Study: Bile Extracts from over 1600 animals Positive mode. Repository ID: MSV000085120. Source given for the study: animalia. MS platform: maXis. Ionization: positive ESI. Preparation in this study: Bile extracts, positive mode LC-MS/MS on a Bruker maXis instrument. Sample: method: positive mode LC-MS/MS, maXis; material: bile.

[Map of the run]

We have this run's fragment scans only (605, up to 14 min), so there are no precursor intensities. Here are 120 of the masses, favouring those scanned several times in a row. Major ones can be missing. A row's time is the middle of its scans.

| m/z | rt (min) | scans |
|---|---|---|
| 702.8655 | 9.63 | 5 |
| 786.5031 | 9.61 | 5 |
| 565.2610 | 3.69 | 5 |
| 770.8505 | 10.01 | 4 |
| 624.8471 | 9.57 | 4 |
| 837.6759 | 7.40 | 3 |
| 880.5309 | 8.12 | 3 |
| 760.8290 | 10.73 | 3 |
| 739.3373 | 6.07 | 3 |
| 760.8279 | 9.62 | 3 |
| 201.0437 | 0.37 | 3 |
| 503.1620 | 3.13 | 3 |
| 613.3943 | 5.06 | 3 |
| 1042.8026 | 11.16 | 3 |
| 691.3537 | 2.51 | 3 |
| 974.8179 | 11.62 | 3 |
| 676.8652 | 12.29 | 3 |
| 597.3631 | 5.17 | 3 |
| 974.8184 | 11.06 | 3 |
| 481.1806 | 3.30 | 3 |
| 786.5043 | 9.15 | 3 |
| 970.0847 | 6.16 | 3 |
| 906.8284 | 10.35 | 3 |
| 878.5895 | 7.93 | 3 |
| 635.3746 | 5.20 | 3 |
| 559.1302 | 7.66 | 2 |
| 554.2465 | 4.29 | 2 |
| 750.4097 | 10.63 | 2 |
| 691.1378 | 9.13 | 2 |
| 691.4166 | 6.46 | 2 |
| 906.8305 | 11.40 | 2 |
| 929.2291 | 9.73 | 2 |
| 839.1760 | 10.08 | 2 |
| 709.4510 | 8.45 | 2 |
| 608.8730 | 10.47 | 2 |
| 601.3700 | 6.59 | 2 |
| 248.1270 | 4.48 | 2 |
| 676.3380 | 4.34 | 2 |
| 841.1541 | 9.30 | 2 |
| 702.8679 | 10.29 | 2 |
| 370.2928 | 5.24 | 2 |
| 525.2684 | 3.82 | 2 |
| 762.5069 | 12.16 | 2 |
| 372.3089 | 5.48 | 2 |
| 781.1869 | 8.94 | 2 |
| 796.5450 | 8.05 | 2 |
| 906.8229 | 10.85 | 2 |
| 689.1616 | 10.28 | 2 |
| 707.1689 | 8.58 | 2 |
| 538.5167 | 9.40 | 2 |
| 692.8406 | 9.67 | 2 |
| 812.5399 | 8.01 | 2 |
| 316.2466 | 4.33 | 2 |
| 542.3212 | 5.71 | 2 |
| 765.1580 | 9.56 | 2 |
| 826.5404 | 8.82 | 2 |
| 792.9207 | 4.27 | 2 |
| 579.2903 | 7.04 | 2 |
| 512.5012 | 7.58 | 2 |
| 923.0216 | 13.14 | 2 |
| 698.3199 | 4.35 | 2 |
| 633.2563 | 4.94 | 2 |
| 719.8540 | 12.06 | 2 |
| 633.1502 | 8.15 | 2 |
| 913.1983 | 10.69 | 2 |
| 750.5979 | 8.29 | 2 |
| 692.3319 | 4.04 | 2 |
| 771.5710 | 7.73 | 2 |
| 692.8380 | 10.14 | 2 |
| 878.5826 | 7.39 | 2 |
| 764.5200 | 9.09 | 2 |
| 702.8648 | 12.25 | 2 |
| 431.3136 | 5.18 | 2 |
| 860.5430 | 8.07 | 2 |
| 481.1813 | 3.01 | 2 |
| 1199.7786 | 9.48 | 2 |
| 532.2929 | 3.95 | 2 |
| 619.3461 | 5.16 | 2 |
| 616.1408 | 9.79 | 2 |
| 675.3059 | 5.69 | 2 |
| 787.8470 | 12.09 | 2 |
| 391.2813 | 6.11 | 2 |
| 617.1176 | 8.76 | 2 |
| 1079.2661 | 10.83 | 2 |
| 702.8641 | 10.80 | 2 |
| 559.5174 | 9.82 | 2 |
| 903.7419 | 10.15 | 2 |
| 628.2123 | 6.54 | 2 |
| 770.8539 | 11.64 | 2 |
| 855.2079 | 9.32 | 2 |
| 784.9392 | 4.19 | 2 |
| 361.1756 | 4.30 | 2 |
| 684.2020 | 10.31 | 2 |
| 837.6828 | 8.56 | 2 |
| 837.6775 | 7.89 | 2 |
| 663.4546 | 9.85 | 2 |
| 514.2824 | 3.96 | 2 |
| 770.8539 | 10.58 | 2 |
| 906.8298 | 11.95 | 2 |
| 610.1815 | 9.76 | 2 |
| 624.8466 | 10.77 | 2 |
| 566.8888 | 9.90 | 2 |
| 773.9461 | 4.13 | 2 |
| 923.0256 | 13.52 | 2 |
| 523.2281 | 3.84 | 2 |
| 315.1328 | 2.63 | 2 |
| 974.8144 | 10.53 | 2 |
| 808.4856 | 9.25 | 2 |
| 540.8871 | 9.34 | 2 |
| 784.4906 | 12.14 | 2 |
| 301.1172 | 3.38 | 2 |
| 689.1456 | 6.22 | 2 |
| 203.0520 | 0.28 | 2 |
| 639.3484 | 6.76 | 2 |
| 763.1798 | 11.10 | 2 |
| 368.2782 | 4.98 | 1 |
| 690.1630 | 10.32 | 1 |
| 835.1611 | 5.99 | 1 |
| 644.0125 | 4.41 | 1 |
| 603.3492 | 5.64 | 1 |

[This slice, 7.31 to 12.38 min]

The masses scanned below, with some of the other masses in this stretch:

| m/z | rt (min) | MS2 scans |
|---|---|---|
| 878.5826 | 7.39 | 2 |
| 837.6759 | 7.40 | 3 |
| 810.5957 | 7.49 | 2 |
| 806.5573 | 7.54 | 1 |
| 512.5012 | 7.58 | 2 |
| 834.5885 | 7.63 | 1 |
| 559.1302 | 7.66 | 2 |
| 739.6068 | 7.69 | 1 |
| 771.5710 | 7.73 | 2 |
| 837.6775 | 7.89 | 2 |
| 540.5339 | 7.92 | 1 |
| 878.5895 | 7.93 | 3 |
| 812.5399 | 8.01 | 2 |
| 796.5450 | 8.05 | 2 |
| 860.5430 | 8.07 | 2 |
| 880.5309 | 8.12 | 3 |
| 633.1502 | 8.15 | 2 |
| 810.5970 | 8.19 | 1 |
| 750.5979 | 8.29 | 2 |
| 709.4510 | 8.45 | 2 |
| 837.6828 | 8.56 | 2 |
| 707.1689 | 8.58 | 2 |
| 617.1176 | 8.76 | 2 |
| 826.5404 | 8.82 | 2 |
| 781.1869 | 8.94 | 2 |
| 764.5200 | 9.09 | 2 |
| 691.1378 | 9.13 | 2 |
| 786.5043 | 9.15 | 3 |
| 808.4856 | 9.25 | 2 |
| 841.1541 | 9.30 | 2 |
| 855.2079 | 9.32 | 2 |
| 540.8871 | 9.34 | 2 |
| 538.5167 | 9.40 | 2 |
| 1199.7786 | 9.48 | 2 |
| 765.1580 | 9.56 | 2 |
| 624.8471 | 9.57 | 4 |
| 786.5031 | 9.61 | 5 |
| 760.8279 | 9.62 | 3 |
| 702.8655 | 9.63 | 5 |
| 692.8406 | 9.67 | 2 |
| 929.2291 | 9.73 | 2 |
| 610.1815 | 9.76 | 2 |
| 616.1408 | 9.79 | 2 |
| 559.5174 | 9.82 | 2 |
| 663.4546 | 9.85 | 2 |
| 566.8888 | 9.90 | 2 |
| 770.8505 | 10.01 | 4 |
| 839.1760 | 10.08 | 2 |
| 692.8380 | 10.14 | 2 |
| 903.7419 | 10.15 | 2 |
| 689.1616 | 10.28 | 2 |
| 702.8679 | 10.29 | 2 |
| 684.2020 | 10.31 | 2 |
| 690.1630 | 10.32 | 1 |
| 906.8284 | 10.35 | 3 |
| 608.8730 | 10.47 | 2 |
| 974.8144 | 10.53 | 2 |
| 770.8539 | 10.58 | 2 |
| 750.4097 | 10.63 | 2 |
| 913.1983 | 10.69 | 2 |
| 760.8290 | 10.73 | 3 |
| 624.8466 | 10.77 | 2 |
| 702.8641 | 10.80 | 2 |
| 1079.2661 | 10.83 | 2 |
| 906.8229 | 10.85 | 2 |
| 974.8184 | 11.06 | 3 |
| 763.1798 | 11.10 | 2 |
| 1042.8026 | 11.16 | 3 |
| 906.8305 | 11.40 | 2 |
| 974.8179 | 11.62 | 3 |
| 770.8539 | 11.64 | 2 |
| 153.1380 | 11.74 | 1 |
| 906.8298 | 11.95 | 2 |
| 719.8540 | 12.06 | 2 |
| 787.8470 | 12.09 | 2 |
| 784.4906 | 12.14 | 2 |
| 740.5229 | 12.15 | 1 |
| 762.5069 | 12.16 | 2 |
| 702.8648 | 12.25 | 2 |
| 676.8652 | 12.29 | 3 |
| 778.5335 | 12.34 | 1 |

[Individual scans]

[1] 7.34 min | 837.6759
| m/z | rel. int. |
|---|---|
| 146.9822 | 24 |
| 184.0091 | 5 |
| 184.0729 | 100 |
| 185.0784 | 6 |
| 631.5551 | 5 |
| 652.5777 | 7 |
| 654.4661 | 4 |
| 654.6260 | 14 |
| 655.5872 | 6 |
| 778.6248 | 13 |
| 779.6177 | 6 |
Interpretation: Tentative composition C47H95N2NaO6P+. A better scan would help confirm this. Confidence 0.70.

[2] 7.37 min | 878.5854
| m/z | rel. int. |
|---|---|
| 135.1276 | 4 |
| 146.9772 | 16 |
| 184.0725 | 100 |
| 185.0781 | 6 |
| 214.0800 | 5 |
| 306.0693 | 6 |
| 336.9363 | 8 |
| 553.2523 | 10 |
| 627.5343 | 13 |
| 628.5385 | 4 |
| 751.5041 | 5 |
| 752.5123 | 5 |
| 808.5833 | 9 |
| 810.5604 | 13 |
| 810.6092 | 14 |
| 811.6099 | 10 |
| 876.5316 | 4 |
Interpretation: Tentative composition C47H86NNaO10P+. This ion alone may not settle the call. Confidence 0.81.

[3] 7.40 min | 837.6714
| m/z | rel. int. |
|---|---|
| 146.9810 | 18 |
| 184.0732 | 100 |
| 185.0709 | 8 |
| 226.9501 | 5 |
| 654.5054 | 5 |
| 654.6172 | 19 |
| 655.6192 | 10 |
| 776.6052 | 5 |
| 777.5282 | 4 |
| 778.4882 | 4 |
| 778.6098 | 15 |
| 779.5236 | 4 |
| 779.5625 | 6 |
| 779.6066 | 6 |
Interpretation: Tentative composition C47H93N2NaO6P+. The selected precursor is its M+2 isotope peak. Confidence 0.72.

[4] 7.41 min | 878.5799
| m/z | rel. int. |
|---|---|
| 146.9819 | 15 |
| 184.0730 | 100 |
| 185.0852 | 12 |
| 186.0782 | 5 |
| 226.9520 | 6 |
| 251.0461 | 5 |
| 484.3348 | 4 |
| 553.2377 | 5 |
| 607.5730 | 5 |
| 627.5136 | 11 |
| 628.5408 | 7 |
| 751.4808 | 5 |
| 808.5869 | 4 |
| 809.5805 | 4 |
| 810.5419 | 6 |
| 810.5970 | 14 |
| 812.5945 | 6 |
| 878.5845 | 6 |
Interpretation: Tentative composition C47H86NNaO10P+. This ion alone may not settle the call. Confidence 0.70.

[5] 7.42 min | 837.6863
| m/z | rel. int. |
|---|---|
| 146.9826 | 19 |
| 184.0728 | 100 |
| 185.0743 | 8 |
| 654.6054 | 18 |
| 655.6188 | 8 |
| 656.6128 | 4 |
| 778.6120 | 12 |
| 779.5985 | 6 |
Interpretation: Neutral losses: C3H9N to 778.6120. Tentative composition C47H95N2NaO6P+. Confidence 0.74.

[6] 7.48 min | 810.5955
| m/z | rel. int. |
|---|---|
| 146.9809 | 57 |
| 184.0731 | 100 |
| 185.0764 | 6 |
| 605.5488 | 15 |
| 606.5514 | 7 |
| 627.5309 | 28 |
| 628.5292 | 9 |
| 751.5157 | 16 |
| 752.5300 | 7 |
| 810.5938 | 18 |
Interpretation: Likely the lipid PC 38:4 (C46H84NO8P, [M+H]+). A better scan would help confirm this. Confidence 0.89.

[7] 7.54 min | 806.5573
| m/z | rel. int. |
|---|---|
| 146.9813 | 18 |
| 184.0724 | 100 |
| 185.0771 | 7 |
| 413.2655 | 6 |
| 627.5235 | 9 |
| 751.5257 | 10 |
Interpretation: Tentatively the lipid PC 38:7 (C46H78NO8P, [M+H]+). The selected precursor is its M+2 isotope peak. Confidence 0.68.

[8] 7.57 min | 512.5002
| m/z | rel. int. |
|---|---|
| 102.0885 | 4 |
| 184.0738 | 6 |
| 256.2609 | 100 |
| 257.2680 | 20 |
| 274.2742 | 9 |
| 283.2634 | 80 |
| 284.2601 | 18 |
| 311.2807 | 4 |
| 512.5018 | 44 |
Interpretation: Ion formula C32H66NO3+; adduct and structure open. A better scan would help confirm this.

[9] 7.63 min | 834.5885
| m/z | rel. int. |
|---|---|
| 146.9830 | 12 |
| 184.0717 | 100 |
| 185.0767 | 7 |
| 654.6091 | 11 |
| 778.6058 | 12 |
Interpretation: Tentative composition C48H83NO8P+. The selected precursor is its M+2 isotope peak. Confidence 0.57.

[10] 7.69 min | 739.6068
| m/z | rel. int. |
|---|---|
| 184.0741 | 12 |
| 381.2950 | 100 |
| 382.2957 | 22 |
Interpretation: Tentative composition C42H84NaO8+. A better scan would help confirm this. Confidence 0.75.

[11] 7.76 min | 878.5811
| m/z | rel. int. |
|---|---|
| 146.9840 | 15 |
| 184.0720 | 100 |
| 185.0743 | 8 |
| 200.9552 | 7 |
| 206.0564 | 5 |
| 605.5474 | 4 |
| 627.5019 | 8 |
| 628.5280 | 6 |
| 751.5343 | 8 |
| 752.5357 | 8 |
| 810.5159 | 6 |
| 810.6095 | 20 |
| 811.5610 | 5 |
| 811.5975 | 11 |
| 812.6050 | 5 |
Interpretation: Tentative composition C47H86NNaO10P+. This ion alone may not settle the call. Confidence 0.65.

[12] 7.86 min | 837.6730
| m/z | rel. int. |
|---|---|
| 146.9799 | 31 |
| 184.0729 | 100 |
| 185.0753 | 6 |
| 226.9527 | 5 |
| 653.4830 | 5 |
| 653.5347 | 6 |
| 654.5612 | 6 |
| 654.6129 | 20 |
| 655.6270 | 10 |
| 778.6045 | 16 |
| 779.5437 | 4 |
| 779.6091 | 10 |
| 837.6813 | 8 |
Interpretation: Tentative composition C47H93N2NaO6P+. The selected precursor is its M+2 isotope peak. Confidence 0.61.

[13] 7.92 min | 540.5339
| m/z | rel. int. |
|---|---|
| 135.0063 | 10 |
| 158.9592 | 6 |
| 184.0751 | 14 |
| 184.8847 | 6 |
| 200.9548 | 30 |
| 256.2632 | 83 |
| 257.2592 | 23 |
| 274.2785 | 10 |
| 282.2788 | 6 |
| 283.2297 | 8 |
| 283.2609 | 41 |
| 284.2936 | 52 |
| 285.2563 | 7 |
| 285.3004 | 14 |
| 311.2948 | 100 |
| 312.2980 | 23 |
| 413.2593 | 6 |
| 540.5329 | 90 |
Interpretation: Assigned product ions: 311.2948 C20H39O2+, 285.2563 C21H33+, 284.2936 C18H38NO+, 283.2609 C18H35O2+, 282.2788 C18H36NO+, 256.2632 C16H34NO+. Ion formula C34H70NO3+; adduct and structure open. Confidence 0.99.

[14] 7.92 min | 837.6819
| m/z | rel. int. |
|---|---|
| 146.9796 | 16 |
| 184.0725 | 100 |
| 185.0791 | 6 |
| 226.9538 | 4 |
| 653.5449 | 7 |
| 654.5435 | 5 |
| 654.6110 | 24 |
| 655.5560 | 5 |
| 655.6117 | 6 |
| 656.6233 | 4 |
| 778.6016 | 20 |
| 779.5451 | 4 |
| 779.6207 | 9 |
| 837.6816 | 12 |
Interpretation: Tentative composition C47H95N2NaO6P+. Confidence 0.74.

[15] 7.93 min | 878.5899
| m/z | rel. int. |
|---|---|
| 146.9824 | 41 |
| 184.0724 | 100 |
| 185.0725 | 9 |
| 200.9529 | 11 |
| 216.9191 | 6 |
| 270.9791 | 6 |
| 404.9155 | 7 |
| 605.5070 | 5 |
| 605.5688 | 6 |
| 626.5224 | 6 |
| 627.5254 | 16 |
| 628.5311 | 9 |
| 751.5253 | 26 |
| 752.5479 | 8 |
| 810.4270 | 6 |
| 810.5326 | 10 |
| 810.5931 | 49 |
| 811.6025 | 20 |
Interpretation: Tentative composition C47H86NNaO10P+. This ion alone may not settle the call. Confidence 0.84.

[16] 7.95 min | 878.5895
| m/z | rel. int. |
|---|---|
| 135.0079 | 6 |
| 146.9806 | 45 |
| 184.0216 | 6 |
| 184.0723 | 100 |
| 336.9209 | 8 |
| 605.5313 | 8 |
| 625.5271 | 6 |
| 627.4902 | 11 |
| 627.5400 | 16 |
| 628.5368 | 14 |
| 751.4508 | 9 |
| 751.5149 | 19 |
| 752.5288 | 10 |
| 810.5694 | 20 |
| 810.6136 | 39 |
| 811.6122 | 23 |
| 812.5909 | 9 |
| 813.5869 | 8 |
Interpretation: Tentative composition C47H86NNaO10P+. This ion alone may not settle the call. Confidence 0.86.

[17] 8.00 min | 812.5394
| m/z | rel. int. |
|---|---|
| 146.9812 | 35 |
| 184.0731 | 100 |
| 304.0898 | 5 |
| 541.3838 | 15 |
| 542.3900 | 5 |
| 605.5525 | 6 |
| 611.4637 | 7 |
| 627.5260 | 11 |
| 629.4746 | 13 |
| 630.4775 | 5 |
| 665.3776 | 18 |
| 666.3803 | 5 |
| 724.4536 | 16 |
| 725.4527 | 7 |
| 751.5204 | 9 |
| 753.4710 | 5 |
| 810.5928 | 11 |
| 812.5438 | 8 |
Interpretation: Tentative composition C44H79NO10P+. A better scan would help confirm this. Confidence 0.82.

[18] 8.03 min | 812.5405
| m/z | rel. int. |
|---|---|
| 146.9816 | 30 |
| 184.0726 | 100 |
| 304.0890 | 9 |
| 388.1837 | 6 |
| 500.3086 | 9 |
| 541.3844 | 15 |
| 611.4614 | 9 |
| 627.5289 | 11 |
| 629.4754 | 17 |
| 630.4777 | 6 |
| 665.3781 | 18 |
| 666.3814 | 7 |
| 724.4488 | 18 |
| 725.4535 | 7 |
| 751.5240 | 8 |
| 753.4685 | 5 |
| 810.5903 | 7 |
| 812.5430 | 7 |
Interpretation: Likely formula C44H78NO10P ([M+H]+, ion C44H79NO10P+). A better scan would help confirm this. Confidence 0.70.

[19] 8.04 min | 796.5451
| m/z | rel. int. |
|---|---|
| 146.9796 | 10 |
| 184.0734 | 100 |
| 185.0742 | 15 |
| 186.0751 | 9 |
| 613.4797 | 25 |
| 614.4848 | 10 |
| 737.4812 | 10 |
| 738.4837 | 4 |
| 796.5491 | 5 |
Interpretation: Tentative composition C42H80NNaO9P+. Confidence 0.64.

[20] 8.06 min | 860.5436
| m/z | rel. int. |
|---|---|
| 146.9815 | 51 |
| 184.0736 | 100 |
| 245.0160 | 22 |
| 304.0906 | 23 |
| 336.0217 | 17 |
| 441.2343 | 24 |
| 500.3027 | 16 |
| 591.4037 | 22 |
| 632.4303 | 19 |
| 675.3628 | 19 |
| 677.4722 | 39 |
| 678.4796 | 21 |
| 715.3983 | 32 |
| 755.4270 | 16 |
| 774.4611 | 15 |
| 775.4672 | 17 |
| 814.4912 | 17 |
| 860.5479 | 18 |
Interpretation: Tentatively the lipid PC 40:8;O3 (C48H80NO11P, [M+H-H2O]+). Confidence 0.59.

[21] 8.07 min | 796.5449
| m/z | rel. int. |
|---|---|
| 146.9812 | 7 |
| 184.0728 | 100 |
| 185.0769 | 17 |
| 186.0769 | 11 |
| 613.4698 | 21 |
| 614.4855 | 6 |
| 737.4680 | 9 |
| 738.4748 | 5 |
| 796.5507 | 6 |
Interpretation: Tentative composition C42H80NNaO9P+. Confidence 0.64.

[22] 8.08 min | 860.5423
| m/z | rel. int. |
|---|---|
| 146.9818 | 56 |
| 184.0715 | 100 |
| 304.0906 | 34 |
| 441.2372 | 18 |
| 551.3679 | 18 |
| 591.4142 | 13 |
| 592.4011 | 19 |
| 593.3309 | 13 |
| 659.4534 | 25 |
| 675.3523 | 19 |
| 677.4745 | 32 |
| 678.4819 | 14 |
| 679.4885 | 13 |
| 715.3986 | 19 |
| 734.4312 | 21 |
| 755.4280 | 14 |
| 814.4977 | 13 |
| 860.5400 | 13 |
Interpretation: Neutral losses: C2H6O to 814.4977. Fragment formulas: 715.3986 C40H60O9P+, 551.3679 C28H56O8P+, 441.2372 C23H38O6P+. Tentative composition C48H79NO10P+. Confidence 0.59.

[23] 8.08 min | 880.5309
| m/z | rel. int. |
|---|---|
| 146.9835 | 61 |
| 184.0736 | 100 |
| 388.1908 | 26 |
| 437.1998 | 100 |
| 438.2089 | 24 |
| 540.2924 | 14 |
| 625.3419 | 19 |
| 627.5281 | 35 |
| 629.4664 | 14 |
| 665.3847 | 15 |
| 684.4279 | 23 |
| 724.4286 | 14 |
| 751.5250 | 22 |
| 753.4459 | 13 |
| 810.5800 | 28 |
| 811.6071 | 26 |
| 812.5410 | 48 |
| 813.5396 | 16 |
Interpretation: Tentative composition C45H80NNaO12P+. This ion alone may not settle the call. Confidence 0.66.

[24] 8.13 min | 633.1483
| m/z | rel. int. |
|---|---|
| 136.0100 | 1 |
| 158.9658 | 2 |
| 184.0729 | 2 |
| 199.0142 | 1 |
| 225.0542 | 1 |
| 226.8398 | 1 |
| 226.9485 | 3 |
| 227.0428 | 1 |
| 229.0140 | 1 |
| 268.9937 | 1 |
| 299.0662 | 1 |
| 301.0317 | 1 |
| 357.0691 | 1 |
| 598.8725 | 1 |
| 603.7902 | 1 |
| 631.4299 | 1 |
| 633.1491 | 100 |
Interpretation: Likely siloxane background ion. A better scan would help confirm this. Confidence 0.93.

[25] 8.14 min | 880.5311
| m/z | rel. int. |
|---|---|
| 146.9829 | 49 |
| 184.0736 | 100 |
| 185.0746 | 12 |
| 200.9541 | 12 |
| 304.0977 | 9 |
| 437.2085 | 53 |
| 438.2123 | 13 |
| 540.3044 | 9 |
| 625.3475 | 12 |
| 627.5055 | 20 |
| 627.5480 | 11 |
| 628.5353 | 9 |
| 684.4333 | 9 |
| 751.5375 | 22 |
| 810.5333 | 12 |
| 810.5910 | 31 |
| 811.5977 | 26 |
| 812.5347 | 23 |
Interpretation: Tentative composition C45H80NNaO12P+. This ion alone may not settle the call. Confidence 0.58.

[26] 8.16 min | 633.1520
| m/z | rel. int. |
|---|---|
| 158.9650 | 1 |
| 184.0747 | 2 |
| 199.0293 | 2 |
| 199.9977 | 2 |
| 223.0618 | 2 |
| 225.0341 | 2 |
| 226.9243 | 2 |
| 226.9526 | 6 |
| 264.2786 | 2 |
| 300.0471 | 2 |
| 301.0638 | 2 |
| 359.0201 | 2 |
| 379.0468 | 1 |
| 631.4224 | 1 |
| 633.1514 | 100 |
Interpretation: Likely siloxane background ion. A better scan would help confirm this. Confidence 0.83.

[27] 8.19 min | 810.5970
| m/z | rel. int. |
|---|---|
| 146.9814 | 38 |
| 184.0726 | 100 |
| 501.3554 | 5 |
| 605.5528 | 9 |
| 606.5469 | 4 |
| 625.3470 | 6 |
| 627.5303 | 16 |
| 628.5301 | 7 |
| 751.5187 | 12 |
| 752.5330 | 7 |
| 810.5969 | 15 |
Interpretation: Ion formula C44H86NNaO8P+; adduct and structure open. Confidence 0.95. Likely class: Glycerophospholipids.

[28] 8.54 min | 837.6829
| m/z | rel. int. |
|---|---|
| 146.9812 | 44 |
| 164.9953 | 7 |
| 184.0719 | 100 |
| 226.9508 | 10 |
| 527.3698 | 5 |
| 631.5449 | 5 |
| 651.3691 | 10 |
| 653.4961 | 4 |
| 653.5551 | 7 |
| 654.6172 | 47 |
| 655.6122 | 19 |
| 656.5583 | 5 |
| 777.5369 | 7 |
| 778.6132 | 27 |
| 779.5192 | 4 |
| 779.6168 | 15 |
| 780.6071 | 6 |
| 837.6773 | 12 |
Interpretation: Tentative composition C47H95N2NaO6P+. Confidence 0.74.

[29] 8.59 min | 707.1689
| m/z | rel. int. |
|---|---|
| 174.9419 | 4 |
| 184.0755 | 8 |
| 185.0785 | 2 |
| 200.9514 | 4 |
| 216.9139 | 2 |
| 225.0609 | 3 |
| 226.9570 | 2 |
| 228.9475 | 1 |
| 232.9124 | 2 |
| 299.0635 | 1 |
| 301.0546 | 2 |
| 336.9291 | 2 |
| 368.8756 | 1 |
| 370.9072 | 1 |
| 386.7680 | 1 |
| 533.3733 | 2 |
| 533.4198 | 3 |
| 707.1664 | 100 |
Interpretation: Likely siloxane background ion. A better scan would help confirm this. Confidence 0.93.

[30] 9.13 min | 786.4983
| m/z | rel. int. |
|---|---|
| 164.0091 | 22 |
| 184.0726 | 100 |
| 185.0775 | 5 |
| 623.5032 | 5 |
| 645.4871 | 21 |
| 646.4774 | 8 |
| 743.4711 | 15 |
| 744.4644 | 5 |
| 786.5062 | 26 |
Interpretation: Ion formula C43H74NNaO8P+; adduct and structure open. Confidence 0.98. Likely class: Glycerophospholipids.

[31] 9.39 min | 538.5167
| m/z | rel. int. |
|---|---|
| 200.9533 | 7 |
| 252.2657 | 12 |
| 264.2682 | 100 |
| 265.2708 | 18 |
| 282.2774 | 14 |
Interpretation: Lipid: Cer 18:1;O2/16:0 (C34H67NO3, [M+H]+). Double-bond positions are not determined.

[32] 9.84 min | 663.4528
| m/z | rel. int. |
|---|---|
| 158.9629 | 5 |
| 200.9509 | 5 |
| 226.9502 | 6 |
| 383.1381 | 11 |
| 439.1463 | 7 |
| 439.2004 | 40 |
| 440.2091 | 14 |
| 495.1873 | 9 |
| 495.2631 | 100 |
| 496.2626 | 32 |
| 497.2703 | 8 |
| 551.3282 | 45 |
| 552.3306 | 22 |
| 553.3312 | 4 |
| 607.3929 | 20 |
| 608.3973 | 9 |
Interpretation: Level 2: Tris(2,4-di-tert-butylphenyl)phosphate | C42H63O4P | [M+H]+ | CC(C)(C)c1ccc(OP(=O)(Oc2ccc(C(C)(C)C)cc2C(C)(C)C)Oc2ccc(C(C)(C)C)cc2C(C)(C)C)c(C(C)(C)C)c1

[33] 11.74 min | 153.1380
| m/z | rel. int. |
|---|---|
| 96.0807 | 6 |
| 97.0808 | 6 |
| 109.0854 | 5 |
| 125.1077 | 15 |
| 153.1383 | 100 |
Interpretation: Ion formula C9H17N2+; adduct and structure open. Confidence 0.99.

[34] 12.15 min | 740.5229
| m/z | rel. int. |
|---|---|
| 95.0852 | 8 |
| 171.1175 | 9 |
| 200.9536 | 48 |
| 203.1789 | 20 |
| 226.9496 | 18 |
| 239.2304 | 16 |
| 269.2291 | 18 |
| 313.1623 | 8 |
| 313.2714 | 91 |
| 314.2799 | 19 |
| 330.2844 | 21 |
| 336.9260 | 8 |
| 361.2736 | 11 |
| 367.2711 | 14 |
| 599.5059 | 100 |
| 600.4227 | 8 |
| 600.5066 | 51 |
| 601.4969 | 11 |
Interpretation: [M+H]+ of PE 36:4, C41H74NO8P (rule-based lipid annotation).

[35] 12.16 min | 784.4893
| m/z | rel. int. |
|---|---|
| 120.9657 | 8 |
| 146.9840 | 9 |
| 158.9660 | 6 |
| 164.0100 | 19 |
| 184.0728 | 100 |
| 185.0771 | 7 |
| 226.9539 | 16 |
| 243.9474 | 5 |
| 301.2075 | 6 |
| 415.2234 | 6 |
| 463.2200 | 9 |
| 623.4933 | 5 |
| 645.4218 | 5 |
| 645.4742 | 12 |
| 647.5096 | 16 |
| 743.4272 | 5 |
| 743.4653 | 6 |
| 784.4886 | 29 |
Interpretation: Comes out with scan 34, and the two masses fit one molecule, C41H74NO8P, as [M+H]+ there and [M+2Na-H]+ here. Going by this scan only: Tentative composition C45H71NO8P+. This spectrum alone may not be enough to confirm it. Confidence 0.53.

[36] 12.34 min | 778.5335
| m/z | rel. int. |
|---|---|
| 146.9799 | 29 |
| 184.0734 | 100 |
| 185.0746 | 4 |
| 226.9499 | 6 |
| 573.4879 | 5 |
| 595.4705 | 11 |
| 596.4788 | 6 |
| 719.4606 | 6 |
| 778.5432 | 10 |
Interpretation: [M+H]+ of PC 36:6, C44H76NO8P. Confidence 0.96.

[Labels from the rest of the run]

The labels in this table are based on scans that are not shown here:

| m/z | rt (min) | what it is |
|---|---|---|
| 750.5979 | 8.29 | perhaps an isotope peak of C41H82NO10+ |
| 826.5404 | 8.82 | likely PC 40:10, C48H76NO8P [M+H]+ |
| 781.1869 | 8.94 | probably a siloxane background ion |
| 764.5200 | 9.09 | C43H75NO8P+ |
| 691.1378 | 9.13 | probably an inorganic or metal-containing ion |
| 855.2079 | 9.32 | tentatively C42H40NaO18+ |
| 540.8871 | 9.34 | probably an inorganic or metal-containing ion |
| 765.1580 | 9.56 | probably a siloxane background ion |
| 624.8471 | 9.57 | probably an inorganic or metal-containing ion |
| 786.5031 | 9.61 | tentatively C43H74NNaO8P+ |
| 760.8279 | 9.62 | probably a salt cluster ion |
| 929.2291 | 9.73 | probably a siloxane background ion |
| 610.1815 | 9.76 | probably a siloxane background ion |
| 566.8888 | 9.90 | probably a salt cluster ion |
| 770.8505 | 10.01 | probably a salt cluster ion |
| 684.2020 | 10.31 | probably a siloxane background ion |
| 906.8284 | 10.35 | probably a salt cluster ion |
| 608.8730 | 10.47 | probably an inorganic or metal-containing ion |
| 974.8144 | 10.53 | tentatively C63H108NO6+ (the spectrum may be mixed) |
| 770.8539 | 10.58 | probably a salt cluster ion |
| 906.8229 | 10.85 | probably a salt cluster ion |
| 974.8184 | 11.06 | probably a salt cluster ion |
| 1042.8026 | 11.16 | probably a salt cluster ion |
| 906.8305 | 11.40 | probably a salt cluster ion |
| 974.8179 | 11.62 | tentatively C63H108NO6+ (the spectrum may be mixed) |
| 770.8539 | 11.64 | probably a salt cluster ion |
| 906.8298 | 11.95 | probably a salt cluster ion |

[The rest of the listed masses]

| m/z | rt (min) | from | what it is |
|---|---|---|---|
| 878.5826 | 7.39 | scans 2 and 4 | tentatively C47H86NNaO10P+ |
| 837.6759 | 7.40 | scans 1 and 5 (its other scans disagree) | tentatively C47H95N2NaO6P+ |
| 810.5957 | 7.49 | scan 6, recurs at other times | likely PC 38:4, C46H84NO8P [M+H]+ (perhaps background, or a peak's tail) |
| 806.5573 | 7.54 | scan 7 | perhaps an isotope peak of C46H79NO8P+ |
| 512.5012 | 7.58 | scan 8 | probably C32H66NO3+ |
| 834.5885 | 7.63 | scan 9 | perhaps an isotope peak of C48H83NO8P+ |
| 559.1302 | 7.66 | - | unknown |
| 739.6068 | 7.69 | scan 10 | tentatively C42H84NaO8+ |
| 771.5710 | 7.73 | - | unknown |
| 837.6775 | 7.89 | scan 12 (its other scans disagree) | perhaps an isotope peak of C47H93N2NaO6P+ |
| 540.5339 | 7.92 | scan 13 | C34H70NO3+ |
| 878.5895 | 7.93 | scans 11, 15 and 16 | tentatively C47H86NNaO10P+ |
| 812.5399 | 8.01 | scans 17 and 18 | probably C44H78NO10P [M+H]+ |
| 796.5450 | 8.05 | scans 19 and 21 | tentatively C42H80NNaO9P+ |
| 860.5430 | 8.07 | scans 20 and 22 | tentatively PC 40:8;O3, C48H80NO11P [M+H-H2O]+ |
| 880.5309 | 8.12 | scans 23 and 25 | tentatively C45H80NNaO12P+ |
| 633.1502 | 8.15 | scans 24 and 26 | probably a siloxane background ion |
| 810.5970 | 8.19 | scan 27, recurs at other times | C44H86NNaO8P+ (perhaps background, or a peak's tail) |
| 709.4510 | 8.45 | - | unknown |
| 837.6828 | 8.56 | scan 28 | tentatively C47H95N2NaO6P+ |
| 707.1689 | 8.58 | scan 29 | probably a siloxane background ion |
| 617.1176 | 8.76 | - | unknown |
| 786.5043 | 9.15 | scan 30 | C43H74NNaO8P+ |
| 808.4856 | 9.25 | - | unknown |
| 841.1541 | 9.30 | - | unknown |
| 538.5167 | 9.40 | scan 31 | Cer 18:1;O2/16:0, C34H67NO3 [M+H]+ |
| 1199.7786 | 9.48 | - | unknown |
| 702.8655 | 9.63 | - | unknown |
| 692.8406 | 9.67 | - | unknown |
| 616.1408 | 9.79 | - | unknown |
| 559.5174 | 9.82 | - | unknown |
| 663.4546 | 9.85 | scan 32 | putatively Tris(2,4-di-tert-butylphenyl)phosphate, C42H63O4P [M+H]+, usually a lab contaminant |
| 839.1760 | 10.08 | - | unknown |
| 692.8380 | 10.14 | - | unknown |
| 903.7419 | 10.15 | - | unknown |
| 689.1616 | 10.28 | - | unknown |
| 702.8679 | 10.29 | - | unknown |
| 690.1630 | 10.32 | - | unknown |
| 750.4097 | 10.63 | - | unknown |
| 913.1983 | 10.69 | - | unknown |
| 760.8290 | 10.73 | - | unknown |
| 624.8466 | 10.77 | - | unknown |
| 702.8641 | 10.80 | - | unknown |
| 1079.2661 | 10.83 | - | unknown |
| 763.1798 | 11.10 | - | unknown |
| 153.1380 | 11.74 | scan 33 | C9H17N2+ |
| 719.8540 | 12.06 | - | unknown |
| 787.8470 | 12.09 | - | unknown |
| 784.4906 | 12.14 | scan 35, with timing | tentatively C45H71NO8P+, though it may just be [M+2Na-H]+ of the molecule that gives 740.5229 (PE 36:4) |
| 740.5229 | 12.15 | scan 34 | PE 36:4, C41H74NO8P [M+H]+ |
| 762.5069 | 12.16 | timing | probably [M+Na]+ of the molecule that gives 740.5229 (PE 36:4) |
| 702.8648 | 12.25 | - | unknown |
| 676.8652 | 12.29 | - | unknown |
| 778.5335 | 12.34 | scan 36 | PC 36:6, C44H76NO8P [M+H]+ |

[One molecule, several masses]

- At 12.15 min, 2 masses probably come from one molecule, PE 36:4 (C41H74NO8P): 740.5229 [M+H]+ and 762.5069 [M+Na]+.